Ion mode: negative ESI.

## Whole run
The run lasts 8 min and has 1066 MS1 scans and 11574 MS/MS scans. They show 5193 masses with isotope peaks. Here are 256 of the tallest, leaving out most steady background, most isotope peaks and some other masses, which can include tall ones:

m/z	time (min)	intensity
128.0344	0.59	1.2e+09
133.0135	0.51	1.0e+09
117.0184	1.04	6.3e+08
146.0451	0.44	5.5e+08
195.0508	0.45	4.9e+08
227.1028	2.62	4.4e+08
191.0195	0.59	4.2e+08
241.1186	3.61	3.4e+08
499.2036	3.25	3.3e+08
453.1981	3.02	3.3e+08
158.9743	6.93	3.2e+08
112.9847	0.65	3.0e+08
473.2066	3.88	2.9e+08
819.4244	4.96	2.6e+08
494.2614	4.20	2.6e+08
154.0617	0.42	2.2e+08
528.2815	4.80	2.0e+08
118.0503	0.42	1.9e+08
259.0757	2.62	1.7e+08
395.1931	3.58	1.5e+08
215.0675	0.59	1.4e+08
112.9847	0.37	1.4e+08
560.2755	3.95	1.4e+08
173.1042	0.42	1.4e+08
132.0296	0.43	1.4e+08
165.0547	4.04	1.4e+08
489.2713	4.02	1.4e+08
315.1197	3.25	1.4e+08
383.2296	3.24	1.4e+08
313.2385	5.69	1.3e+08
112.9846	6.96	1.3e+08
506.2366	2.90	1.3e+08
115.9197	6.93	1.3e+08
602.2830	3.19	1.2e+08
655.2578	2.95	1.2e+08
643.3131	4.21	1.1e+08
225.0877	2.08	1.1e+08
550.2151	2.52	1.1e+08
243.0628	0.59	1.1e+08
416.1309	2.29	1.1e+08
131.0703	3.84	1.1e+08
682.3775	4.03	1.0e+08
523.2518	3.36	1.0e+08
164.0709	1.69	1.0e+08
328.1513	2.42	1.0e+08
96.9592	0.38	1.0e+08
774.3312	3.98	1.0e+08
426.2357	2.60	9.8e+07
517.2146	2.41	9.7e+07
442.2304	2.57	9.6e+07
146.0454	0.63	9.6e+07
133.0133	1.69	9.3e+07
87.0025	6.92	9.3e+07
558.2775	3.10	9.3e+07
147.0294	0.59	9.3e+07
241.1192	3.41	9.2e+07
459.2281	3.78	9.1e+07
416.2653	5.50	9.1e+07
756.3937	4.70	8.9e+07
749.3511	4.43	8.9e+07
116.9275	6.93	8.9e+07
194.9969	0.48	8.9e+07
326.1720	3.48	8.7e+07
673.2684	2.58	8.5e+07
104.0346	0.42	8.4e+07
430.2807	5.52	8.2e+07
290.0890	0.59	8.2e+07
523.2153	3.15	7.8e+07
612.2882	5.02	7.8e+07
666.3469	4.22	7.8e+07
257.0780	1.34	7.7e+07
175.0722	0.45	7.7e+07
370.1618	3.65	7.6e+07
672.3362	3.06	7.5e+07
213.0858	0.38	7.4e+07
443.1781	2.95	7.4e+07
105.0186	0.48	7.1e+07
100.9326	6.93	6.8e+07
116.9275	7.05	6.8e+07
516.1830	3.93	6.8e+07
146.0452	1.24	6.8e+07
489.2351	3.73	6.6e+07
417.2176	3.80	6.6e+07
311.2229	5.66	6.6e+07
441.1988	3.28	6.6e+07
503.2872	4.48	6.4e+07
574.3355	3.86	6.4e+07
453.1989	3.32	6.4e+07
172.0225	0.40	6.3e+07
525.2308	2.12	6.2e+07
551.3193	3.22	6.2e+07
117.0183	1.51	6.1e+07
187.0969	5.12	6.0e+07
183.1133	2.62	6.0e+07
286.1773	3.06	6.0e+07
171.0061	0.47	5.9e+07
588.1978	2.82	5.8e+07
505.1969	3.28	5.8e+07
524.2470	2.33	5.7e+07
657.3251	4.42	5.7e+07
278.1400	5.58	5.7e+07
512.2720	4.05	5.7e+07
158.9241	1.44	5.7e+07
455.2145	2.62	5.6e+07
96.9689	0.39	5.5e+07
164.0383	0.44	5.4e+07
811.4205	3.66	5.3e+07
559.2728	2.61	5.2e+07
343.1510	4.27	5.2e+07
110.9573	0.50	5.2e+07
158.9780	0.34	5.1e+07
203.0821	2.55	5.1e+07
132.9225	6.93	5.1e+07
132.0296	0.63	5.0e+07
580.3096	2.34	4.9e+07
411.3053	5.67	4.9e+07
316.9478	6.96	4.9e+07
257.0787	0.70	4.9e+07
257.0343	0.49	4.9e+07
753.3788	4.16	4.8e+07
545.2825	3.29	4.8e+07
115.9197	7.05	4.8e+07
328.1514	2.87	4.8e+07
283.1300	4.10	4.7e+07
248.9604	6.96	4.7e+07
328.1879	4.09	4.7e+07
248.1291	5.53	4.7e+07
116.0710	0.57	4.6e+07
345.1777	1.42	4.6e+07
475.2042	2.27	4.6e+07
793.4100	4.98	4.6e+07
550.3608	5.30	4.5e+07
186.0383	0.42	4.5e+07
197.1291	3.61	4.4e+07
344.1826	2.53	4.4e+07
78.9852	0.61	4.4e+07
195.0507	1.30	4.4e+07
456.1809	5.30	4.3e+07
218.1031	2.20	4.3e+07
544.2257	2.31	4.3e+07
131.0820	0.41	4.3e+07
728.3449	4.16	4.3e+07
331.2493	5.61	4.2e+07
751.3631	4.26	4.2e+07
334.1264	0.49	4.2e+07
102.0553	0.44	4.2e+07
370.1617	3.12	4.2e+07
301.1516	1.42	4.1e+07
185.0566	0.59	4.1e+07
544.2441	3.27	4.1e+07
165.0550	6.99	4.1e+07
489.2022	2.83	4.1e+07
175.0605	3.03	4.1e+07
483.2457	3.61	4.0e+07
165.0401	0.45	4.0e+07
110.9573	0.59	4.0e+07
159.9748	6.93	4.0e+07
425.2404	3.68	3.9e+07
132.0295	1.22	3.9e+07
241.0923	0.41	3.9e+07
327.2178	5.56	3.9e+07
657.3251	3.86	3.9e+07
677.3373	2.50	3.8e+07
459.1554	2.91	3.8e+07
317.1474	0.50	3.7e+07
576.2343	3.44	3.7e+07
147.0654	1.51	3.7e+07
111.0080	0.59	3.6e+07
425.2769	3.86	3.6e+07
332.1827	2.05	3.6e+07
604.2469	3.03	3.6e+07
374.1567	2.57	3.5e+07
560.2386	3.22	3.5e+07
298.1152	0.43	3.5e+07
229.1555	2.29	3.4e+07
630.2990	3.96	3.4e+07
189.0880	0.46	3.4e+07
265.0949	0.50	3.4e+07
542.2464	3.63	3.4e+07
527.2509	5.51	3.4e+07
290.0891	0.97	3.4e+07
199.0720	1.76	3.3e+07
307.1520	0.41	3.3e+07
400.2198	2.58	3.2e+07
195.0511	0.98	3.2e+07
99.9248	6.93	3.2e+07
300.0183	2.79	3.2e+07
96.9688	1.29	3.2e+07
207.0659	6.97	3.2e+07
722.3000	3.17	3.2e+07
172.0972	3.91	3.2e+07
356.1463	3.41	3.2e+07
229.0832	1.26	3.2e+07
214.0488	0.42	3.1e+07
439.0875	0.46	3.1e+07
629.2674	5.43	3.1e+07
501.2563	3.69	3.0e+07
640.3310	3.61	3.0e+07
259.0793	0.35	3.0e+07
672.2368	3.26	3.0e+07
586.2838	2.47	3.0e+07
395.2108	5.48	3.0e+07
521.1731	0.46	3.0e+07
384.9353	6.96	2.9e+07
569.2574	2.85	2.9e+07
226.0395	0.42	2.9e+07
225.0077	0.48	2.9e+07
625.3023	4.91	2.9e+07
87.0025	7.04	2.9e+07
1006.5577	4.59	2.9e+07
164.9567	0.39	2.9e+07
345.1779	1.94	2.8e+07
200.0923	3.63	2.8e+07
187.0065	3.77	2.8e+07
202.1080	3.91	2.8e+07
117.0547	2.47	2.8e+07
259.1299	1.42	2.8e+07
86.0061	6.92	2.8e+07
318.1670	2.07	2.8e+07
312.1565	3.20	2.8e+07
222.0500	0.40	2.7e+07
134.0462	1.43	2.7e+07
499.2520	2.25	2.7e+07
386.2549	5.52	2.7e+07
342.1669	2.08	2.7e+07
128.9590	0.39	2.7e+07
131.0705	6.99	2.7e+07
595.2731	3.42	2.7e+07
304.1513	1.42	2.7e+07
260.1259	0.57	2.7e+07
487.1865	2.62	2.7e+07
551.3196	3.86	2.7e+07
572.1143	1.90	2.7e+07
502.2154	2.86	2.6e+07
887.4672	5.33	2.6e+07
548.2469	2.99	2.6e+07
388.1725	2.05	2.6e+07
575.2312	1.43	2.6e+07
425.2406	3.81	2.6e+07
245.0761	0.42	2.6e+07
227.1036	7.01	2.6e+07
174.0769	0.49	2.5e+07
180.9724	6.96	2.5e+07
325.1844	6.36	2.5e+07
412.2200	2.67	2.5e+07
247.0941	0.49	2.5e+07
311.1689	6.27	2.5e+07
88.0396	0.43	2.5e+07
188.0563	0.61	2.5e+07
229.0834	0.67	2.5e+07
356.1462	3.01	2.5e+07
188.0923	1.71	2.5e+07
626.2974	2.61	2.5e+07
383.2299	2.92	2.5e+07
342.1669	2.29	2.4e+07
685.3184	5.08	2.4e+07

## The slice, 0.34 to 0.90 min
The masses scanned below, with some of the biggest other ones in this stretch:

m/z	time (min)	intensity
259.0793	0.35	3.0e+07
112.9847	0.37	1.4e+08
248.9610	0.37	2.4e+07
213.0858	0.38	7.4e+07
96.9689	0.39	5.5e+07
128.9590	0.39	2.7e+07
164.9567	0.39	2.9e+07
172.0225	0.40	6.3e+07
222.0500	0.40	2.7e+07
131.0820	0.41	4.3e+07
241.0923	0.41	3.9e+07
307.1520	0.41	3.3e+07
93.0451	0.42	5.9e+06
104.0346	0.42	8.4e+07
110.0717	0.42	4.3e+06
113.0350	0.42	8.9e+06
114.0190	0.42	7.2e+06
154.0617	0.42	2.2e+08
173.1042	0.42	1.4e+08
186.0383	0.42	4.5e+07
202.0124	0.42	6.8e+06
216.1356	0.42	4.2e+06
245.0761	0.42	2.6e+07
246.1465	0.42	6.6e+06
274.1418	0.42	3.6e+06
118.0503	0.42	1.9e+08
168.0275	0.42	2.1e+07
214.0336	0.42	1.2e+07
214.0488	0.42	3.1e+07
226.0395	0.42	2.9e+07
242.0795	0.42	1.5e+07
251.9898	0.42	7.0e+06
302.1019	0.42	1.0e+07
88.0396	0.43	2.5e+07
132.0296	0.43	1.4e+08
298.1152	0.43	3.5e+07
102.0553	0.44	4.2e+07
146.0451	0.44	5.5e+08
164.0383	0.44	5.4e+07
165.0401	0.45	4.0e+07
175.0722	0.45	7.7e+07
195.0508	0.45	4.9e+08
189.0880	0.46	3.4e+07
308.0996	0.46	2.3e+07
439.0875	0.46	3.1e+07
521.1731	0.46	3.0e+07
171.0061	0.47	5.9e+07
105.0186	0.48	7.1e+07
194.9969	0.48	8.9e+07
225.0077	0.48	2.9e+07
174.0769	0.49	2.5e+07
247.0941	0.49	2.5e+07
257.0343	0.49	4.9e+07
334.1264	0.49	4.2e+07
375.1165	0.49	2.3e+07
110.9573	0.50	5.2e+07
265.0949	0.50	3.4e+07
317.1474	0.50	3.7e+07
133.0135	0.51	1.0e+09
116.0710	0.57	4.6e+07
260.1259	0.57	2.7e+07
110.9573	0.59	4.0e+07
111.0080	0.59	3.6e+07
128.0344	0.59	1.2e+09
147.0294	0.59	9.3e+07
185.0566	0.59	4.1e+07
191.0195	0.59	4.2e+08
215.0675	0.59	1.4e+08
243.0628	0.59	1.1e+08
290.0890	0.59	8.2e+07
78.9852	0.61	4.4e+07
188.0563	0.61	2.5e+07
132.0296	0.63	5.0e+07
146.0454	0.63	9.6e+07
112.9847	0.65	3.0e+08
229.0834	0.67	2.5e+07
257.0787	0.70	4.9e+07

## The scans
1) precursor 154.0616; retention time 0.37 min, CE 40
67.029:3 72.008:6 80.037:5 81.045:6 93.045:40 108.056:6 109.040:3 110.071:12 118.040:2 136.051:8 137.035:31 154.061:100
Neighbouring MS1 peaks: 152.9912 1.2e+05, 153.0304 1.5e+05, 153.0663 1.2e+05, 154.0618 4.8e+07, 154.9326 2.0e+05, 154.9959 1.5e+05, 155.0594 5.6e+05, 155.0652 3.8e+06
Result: C6H9N3O2, seen as [M-H]-. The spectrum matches histidine, [nH]1cnc(CC(N)C(=O)O)c1 (MSI level 2). Class: Organic acids and derivatives / Carboxylic acids and derivatives.
Peaks: 67.029 C3H3N2-; 72.008 C2H2NO2-; 81.045 C4H5N2- (*Cc1c[nH]cn1); 93.045 C5H5N2-; 108.056 C5H6N3-; 109.040 C5H5N2O-; 110.071 C5H8N3-; 118.040 C6H4N3-; 136.051 C6H6N3O-; 137.035 C6H5N2O2-; 154.061 C6H8N3O2- precursor

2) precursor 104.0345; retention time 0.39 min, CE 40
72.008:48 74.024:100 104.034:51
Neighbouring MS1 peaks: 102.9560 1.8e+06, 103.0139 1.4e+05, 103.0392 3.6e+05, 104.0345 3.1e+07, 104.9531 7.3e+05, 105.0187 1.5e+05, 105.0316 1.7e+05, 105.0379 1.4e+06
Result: Likely formula C3H7NO3 ([M-H]-, ion C3H6NO3-). A better scan would help confirm this.
Chance of each structure for C3H7NO3 [M-H]-: SERINE, NC(CO)C(=O)O: 27%; 2,3-dihydroxypropanamide, NC(=O)C(O)CO: 11%; none of these: 62%
Peaks: 72.008 C2H2NO2-; 74.024 C2H4NO2-; 104.034 C3H6NO3- precursor

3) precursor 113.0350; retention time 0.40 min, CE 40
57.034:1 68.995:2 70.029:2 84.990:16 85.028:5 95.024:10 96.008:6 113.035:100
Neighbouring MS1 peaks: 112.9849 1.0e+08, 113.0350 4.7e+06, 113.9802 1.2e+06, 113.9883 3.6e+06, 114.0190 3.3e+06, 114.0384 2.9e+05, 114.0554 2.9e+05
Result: Ion formula probably C4H5N2O2-. May be an in-source fragment. The spectrum may be mixed.

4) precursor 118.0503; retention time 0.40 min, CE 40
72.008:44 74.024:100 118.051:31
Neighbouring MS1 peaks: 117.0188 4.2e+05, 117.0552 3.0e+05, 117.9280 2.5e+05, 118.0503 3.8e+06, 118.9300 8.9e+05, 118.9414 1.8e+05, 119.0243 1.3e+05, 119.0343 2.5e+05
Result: Likely formula C4H9NO3 ([M-H]-, ion C4H8NO3-).
Chance of each structure for C4H9NO3 [M-H]-: threonine, CC(O)C(N)C(=O)O: 10%; 2,3-dihydroxybutanamide, CC(O)C(O)C(N)=O: 9%; O-methylserine, COCC(N)C(=O)O: 5%; none of these: 76%
Peaks: 72.008 C2H2NO2-; 74.024 C2H4NO2-; 118.051 C4H8NO3- precursor

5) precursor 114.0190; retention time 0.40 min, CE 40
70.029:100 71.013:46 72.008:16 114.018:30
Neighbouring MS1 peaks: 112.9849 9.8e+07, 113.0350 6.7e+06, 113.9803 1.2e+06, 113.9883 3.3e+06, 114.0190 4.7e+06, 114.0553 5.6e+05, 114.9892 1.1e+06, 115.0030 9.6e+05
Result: The ion is C4H4NO3-. May be an in-source fragment.
Peaks: 70.029 C3H4NO-; 71.013 C3H3O2-; 72.008 C2H2NO2-; 114.018 C4H4NO3- precursor

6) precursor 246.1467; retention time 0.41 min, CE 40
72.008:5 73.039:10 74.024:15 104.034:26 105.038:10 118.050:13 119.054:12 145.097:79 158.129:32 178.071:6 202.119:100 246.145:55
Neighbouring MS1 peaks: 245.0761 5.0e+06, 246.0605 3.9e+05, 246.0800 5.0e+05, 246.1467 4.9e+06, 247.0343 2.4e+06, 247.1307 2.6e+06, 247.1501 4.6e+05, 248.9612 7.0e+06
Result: The ion is C10H20N3O4-. Class: Carboxylic acids and derivatives.
Peaks: 72.008 C2H2NO2-; 73.039 C2H5N2O-; 74.024 C2H4NO2-; 104.034 C3H6NO3-; 118.050 C4H8NO3-; 145.097 C6H13N2O2-; 158.129 C7H16N3O-; 246.145 C10H20N3O4- precursor

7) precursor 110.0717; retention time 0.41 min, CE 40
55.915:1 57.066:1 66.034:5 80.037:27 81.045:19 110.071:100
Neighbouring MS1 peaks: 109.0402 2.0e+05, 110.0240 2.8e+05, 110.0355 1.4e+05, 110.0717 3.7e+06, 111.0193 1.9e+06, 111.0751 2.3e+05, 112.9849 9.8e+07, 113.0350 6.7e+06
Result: Comes out with scan 1, which has this ion among its fragments, so it may be a piece broken off in the ion source. From this scan alone: Likely formula C5H9N3 ([M-H]-, ion C5H8N3-).
Chance of each structure for C5H9N3 [M-H]-: Histamine, NCCc1c[nH]cn1: 24%; Betazole, NCCc1ccn[nH]1: 13%; none of these: 63%
Peaks: 66.034 C4H4N-; 81.045 C4H5N2-; 110.071 C5H8N3- precursor

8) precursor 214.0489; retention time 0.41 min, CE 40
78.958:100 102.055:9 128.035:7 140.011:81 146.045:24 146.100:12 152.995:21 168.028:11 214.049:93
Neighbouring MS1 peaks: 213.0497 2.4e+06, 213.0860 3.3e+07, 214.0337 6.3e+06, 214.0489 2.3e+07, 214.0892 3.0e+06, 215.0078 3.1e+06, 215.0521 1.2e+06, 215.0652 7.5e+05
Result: The ion is C5H13NO6P-.
Peaks: 78.958 O3P-; 102.055 C4H8NO2-; 128.035 C5H6NO3-; 140.011 C2H7NO4P-; 152.995 C3H6O5P-; 214.049 C5H13NO6P- precursor

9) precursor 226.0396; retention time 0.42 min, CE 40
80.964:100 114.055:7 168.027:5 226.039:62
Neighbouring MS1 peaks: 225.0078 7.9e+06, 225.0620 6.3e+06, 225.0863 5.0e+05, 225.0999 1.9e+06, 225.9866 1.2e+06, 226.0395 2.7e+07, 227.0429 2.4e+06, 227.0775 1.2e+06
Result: Likely formula C6H13NO6S ([M-H]-, ion C6H12NO6S-). Class: Carboxylic acids and derivatives.
Chance of each structure for C6H13NO6S [M-H]-: CC(CO)NC(CS(=O)(=O)O)C(=O)O (in silico): 15%; none of these: 85%
Peaks: 80.964 HO3S-; 114.055 C5H8NO2-; 226.039 C6H12NO6S- precursor

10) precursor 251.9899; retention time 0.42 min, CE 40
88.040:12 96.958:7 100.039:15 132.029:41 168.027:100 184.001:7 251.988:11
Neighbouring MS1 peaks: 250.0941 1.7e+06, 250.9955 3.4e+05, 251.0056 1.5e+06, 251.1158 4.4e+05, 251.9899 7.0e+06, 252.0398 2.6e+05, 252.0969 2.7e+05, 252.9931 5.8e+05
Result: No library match. No formula scored well. Small ions: 100.039 C4H6NO2-, 88.040 C3H6NO2-.

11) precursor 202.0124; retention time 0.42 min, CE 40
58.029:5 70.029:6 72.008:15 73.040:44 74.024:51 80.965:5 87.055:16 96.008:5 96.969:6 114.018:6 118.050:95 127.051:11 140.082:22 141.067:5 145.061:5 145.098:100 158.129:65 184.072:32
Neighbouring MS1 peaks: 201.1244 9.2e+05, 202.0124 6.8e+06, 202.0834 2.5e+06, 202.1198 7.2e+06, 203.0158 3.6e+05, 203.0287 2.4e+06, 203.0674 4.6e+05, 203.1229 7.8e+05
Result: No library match. No formula scored well. Small ions: 118.050 C4H8NO3-, 114.018 C4H4NO3-, 74.024 C2H4NO2-, 73.040 C2H5N2O-, 72.008 C2H2NO2-. Often a marker: 74.024 (glycinate); isomers are possible. The spectrum may be mixed.

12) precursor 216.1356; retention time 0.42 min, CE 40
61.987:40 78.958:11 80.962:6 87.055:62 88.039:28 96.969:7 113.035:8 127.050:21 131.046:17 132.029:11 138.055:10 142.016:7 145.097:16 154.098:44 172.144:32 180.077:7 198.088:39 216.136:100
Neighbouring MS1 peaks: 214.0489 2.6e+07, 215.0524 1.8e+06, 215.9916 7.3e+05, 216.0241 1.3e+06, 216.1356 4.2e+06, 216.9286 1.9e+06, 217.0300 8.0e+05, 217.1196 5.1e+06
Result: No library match. Candidate ion formulas, none certain: C9H18N3O3- 0.49. Neutral losses: CO2 to 172.144. Small ions: 88.039 C3H6NO2-, 87.055 C3H7N2O-. The spectrum may be mixed.

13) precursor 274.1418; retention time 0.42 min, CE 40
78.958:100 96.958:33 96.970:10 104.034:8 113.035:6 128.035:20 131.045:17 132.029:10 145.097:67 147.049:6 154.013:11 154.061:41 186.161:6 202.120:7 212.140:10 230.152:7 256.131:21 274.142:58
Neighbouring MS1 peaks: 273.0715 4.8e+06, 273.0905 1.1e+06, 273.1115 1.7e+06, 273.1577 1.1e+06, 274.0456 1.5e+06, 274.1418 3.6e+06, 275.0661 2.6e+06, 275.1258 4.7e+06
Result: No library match. No formula scored well. Neutral losses: C5H7NO3 to 145.097. Small ions: 104.034 C3H6NO3-. The spectrum may be mixed.

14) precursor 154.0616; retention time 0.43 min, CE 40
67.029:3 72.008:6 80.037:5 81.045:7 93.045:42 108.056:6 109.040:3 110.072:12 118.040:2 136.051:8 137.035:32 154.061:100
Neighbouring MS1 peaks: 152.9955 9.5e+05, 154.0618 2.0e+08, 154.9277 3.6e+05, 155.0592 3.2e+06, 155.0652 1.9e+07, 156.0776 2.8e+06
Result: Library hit: histidine; C6H9N3O2; [M-H]-; NC(Cc1c[nH]cn1)C(=O)O. A positional isomer or stereoisomer could give the same spectrum. Class: Organic acids and derivatives / Carboxylic acids and derivatives.
Peaks: 67.029 C3H3N2-; 72.008 C2H2NO2-; 81.045 C4H5N2- (*Cc1c[nH]cn1); 93.045 C5H5N2-; 108.056 C5H6N3-; 109.040 C5H5N2O-; 110.072 C5H8N3-; 118.040 C6H4N3-; 136.051 C6H6N3O-; 137.035 C6H5N2O2-; 154.061 C6H8N3O2- precursor

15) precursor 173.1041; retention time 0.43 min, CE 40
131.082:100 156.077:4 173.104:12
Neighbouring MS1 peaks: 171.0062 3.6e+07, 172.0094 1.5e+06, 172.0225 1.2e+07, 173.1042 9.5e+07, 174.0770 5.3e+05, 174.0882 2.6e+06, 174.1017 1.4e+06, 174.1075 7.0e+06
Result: Tentatively Arginine, NC(N)=NCCCC(N)C(=O)O (C6H14N4O2, [M-H]-). Class: Carboxylic acids and derivatives.
Chance of each structure for C6H14N4O2 [M-H]-: Arginine, NC(N)=NCCCC(N)C(=O)O: 55%; none of these: 45%
Peaks: 131.082 C5H11N2O2-; 156.077 C6H10N3O2-; 173.104 C6H13N4O2- precursor

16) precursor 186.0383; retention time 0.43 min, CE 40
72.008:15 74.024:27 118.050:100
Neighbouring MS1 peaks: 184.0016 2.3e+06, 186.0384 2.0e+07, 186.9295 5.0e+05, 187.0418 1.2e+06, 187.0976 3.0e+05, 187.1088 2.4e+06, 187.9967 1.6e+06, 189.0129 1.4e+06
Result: Comes out with scan 2, and together they fit one molecule, C3H7NO3, as [M-H]- there and [M-H+CH3COONa]- here. That would make the ion C5H9NNaO5-.
Peaks: 72.008 C2H2NO2-; 74.024 C2H4NO2-; 118.050 C4H8NO3-

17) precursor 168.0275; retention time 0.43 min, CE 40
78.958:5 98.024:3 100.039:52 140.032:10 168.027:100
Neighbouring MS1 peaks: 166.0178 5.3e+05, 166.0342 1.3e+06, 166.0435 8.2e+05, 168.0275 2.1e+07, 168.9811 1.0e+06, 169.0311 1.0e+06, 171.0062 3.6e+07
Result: Likely glutamic acid, NC(CCC(=O)O)C(=O)O (C5H9NO4, [M+Na-2H]-). Class: Carboxylic acids and derivatives. Another ion of the same compound would help confirm this.
Peaks: 98.024 C4H4NO2-; 100.039 C4H6NO2-; 140.032 C4H7NNaO3-; 168.027 C5H7NNaO4- precursor

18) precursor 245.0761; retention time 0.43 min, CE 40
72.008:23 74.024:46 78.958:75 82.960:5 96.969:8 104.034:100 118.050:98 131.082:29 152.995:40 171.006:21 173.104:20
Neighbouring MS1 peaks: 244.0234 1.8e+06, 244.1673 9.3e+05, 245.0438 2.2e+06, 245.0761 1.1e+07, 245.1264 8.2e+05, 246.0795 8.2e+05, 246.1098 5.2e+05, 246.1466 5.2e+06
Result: Tentatively Ornithine, NCCCC(N)C(=O)O (C5H12N2O2, [M+CF3COO]-). Class: Carboxylic acids and derivatives. Another ion of the same compound would help confirm this.
Peaks: 72.008 C2H2NO2-; 74.024 C2H4NO2-; 104.034 C3H6NO3-; 118.050 C4H8NO3-; 131.082 C5H11N2O2-

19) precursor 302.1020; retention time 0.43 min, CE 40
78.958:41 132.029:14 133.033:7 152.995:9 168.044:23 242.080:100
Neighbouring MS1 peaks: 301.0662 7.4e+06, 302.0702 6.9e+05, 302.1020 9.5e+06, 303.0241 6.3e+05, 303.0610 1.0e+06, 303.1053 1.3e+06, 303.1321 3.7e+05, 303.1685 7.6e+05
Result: The ion is C9H21NO8P-.

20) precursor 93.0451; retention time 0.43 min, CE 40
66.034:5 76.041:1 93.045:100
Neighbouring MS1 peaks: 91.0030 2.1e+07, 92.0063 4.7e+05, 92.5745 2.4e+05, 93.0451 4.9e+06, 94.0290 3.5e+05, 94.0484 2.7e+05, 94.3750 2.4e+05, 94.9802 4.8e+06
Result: Comes out with scan 1, whose fragments include this mass, so it may be a piece formed before the scan. From this scan alone: Ion formula probably C5H5N2-. May be an in-source fragment.
Peaks: 66.034 C4H4N-; 93.045 C5H5N2- precursor

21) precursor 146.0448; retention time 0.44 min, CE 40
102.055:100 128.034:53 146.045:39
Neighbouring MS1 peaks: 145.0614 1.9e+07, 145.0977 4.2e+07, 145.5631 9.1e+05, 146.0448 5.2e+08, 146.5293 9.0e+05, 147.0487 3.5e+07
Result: Comes out with scan 17, and together they fit one molecule, C5H9NO4, as [M+Na-2H]- there and [M-H]- here. [M-H]- of C5H9NO4: glutamic acid, NC(CCC(=O)O)C(=O)O. Class: Carboxylic acids and derivatives.
Chance of each structure for C5H9NO4 [M-H]-: glutamic acid, NC(CCC(=O)O)C(=O)O: 96%; none of these: 4%
Peaks: 102.055 C4H8NO2-; 128.034 C5H6NO3-; 146.045 C5H8NO4- precursor

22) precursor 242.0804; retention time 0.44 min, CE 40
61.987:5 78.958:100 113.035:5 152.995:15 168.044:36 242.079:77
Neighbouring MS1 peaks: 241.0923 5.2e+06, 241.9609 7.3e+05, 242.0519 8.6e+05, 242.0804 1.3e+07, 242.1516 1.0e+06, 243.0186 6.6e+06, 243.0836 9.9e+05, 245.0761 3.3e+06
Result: The ion is C7H17NO6P-. Class: Organic phosphoric acids and derivatives.
Peaks: 78.958 O3P-; 152.995 C3H6O5P-; 242.079 C7H17NO6P- precursor

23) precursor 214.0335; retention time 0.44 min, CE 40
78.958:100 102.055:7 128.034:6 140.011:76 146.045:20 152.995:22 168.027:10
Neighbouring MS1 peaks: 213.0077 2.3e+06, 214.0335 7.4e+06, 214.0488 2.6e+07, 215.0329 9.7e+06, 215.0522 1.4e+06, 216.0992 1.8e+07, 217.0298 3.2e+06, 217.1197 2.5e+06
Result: Comes out with scan 17, and the two masses fit one molecule, C5H9NO4, as [M+Na-2H]- there and [M-H+HCOONa]- here. The ion is then C6H9NNaO6-.

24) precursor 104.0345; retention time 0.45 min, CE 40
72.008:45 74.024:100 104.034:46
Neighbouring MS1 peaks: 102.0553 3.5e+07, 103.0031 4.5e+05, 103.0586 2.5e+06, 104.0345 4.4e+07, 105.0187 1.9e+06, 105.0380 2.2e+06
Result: Likely formula C3H7NO3 ([M-H]-, ion C3H6NO3-).
Chance of each structure for C3H7NO3 [M-H]-: SERINE, NC(CO)C(=O)O: 34%; 2,3-dihydroxypropanamide, NC(=O)C(O)CO: 13%; none of these: 53%
Peaks: 72.008 C2H2NO2-; 74.024 C2H4NO2-; 104.034 C3H6NO3- precursor

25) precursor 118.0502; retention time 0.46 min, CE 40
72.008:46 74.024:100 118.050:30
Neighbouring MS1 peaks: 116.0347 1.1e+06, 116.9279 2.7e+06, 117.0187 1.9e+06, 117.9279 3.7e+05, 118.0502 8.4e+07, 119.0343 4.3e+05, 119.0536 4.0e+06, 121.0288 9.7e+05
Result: Likely formula C4H9NO3 ([M-H]-, ion C4H8NO3-).
Chance of each structure for C4H9NO3 [M-H]-: threonine, CC(O)C(N)C(=O)O: 10%; 2,3-dihydroxybutanamide, CC(O)C(O)C(N)=O: 9%; O-methylserine, COCC(N)C(=O)O: 5%; none of these: 76%
Peaks: 72.008 C2H2NO2-; 74.024 C2H4NO2-; 118.050 C4H8NO3- precursor

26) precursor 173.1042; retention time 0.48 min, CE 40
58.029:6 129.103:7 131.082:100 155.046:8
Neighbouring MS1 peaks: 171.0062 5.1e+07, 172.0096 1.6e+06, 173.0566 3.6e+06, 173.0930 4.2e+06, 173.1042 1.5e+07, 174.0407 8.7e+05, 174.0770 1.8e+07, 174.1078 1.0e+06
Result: The ion is C6H13N4O2-. Class: Carboxylic acids and derivatives.
Peaks: 58.029 C2H4NO-; 131.082 C5H11N2O2-

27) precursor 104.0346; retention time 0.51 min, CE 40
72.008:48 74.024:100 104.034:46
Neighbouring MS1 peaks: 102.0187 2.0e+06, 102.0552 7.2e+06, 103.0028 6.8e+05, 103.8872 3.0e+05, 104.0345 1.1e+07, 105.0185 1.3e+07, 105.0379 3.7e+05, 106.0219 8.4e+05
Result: Likely formula C3H7NO3 ([M-H]-, ion C3H6NO3-). A better scan would help confirm this.
Chance of each structure for C3H7NO3 [M-H]-: SERINE, NC(CO)C(=O)O: 27%; 2,3-dihydroxypropanamide, NC(=O)C(O)CO: 11%; none of these: 62%
Peaks: 72.008 C2H2NO2-; 74.024 C2H4NO2-; 104.034 C3H6NO3- precursor

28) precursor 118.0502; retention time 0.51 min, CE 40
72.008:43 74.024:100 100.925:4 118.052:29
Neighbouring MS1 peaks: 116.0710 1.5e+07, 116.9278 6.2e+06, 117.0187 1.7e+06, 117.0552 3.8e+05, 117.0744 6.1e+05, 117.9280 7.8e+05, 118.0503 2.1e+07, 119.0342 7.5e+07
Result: [M-H]- of C4H9NO3: threonine, CC(O)C(N)C(=O)O. Class: Carboxylic acids and derivatives.
Chance of each structure for C4H9NO3 [M-H]-: threonine, CC(O)C(N)C(=O)O: 93%; none of these: 7%
Peaks: 72.008 C2H2NO2-; 74.024 C2H4NO2- glycinate

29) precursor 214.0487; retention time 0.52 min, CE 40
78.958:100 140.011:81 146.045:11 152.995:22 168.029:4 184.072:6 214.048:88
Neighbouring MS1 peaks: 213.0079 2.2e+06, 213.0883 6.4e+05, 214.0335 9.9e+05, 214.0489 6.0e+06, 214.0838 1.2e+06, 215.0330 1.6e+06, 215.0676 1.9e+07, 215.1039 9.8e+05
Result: The ion is C5H13NO6P-. Class: Glycerophospholipids.
Peaks: 78.958 O3P-; 140.011 C2H7NO4P-; 152.995 C3H6O5P-; 214.048 C5H13NO6P- precursor

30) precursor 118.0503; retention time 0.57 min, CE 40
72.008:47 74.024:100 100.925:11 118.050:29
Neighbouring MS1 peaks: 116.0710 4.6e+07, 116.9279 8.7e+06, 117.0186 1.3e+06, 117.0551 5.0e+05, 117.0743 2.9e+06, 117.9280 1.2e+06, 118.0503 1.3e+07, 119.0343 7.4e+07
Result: [M-H]- of C4H9NO3: threonine, CC(O)C(N)C(=O)O. Class: Carboxylic acids and derivatives.
Chance of each structure for C4H9NO3 [M-H]-: threonine, CC(O)C(N)C(=O)O: 93%; none of these: 7%
Peaks: 72.008 C2H2NO2-; 74.024 C2H4NO2- glycinate; 118.050 C4H8NO3- precursor

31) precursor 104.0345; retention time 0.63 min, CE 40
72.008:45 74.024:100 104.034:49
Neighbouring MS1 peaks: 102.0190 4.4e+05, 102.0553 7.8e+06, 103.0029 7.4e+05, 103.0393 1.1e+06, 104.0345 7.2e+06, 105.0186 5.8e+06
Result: The ion is C3H6NO3-. May be an in-source fragment.
Peaks: 72.008 C2H2NO2-; 74.024 C2H4NO2-; 104.034 C3H6NO3- precursor

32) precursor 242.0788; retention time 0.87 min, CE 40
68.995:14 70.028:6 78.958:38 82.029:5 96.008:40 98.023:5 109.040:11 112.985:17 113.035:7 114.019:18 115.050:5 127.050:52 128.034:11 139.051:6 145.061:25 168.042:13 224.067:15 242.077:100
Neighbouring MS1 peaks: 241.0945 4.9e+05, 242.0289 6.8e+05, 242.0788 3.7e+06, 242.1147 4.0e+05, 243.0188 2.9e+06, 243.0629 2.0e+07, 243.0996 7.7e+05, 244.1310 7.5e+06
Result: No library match. No formula scored well. Neutral losses: H2O to 224.067, C5H7NO3 to 113.035. Small ions: 128.034 C5H6NO3-, 114.019 C4H4NO3-, 109.040 C5H5N2O-, 96.008 C4H2NO2-, 82.029 C4H4NO-, 70.028 C3H4NO-.

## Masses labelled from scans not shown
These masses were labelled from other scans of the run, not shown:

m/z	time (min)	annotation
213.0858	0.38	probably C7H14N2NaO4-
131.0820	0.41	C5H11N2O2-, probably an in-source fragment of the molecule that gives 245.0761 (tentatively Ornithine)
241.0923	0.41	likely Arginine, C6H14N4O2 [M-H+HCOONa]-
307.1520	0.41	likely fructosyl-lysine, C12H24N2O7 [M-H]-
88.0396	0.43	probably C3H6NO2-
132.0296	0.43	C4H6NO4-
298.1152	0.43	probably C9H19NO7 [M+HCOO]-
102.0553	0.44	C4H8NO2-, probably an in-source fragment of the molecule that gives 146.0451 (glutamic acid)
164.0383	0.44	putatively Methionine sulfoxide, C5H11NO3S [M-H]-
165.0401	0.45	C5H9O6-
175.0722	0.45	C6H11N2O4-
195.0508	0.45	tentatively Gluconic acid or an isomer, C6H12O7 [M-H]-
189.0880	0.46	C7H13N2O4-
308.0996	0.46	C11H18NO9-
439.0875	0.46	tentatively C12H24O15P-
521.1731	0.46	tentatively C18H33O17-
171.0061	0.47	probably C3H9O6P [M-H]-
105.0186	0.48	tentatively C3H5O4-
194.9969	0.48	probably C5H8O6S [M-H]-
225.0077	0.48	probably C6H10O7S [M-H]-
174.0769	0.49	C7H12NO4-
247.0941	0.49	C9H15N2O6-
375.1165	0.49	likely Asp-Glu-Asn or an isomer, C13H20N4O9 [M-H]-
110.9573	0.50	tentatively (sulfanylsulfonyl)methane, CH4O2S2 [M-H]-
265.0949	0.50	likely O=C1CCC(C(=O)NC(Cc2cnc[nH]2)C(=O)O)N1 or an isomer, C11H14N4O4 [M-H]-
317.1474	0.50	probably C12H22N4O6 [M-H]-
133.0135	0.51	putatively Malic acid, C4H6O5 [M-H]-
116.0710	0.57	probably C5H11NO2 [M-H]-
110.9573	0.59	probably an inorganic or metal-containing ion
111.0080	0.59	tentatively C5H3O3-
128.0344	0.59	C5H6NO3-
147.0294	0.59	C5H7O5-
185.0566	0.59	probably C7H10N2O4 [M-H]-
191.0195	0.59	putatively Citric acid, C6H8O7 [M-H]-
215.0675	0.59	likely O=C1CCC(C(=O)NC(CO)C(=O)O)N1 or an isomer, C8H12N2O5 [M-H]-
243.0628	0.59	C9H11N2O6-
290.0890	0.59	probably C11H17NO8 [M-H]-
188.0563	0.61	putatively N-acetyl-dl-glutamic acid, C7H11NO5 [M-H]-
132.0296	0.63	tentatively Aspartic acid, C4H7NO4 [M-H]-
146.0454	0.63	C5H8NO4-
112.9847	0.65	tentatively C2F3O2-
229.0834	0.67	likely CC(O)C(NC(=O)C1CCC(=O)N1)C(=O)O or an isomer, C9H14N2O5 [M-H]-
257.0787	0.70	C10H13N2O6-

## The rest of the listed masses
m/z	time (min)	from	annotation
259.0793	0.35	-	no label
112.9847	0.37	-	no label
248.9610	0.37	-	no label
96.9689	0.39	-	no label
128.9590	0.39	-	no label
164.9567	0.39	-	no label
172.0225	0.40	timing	probably [M-H+HCOONa]- of the molecule that gives 104.0346 (C3H7NO3)
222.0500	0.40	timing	probably [M-H+HCOONa]- of the molecule that gives 154.0617 (putatively histidine)
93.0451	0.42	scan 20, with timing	C5H5N2-, probably an in-source fragment of the molecule that gives 154.0617 (putatively histidine)
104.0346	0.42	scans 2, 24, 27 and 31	probably C3H7NO3 [M-H]-
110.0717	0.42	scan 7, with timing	C5H8N3-, probably an in-source fragment of the molecule that gives 154.0617 (putatively histidine)
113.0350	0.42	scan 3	tentatively C4H5N2O2- (the spectrum may be mixed)
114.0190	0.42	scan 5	C4H4NO3-
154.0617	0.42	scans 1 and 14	putatively histidine, C6H9N3O2 [M-H]-
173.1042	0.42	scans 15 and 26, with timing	probably [M-H]- of the molecule that gives 241.0923 (likely Arginine)
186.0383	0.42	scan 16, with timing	probably [M-H+HCOONa]- of the molecule that gives 118.0503 (threonine)
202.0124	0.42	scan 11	no label
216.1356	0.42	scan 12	no label
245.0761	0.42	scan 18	tentatively Ornithine, C5H12N2O2 [M+CF3COO]-
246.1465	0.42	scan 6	C10H20N3O4-
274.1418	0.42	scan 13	no label
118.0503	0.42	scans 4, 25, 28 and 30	threonine, C4H9NO3 [M-H]-
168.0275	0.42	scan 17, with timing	probably [M+Na-2H]- of the molecule that gives 146.0451 (glutamic acid)
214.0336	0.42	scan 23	probably C6H9NNaO6- (the spectrum may be mixed)
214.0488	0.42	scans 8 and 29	C5H13NO6P-
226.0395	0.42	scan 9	probably C6H13NO6S [M-H]-
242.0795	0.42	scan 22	C7H17NO6P-
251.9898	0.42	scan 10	no label
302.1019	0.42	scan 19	probably C9H21NO8P-
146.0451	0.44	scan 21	glutamic acid, C5H9NO4 [M-H]-
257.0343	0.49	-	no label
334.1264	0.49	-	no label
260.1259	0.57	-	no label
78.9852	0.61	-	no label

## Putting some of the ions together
- At 0.41 min, 2 masses probably come from one molecule, likely Arginine (C6H14N4O2): 241.0923 [M-H+HCOONa]- and 173.1042 [M-H]-.
- At 0.42 min, 4 masses probably come from one molecule, putatively histidine (C6H9N3O2): 154.0617 [M-H]-, 222.0500 [M-H+HCOONa]-, 93.0451 fragment and 110.0717 fragment.
- At 0.42 min, 2 masses probably come from one molecule, tentatively Ornithine (C5H12N2O2): 245.0761 [M+CF3COO]- and 131.0820 fragment.
- At 0.42 min, 2 masses probably come from one molecule, C3H7NO3: 104.0346 [M-H]- and 172.0225 [M-H+HCOONa]-.
- At 0.42 min, 2 masses probably come from one molecule, threonine (C4H9NO3): 118.0503 [M-H]- and 186.0383 [M-H+HCOONa]-.
- At 0.44 min, 3 masses probably come from one molecule, glutamic acid (C5H9NO4): 146.0451 [M-H]-, 168.0275 [M+Na-2H]- and 102.0553 fragment.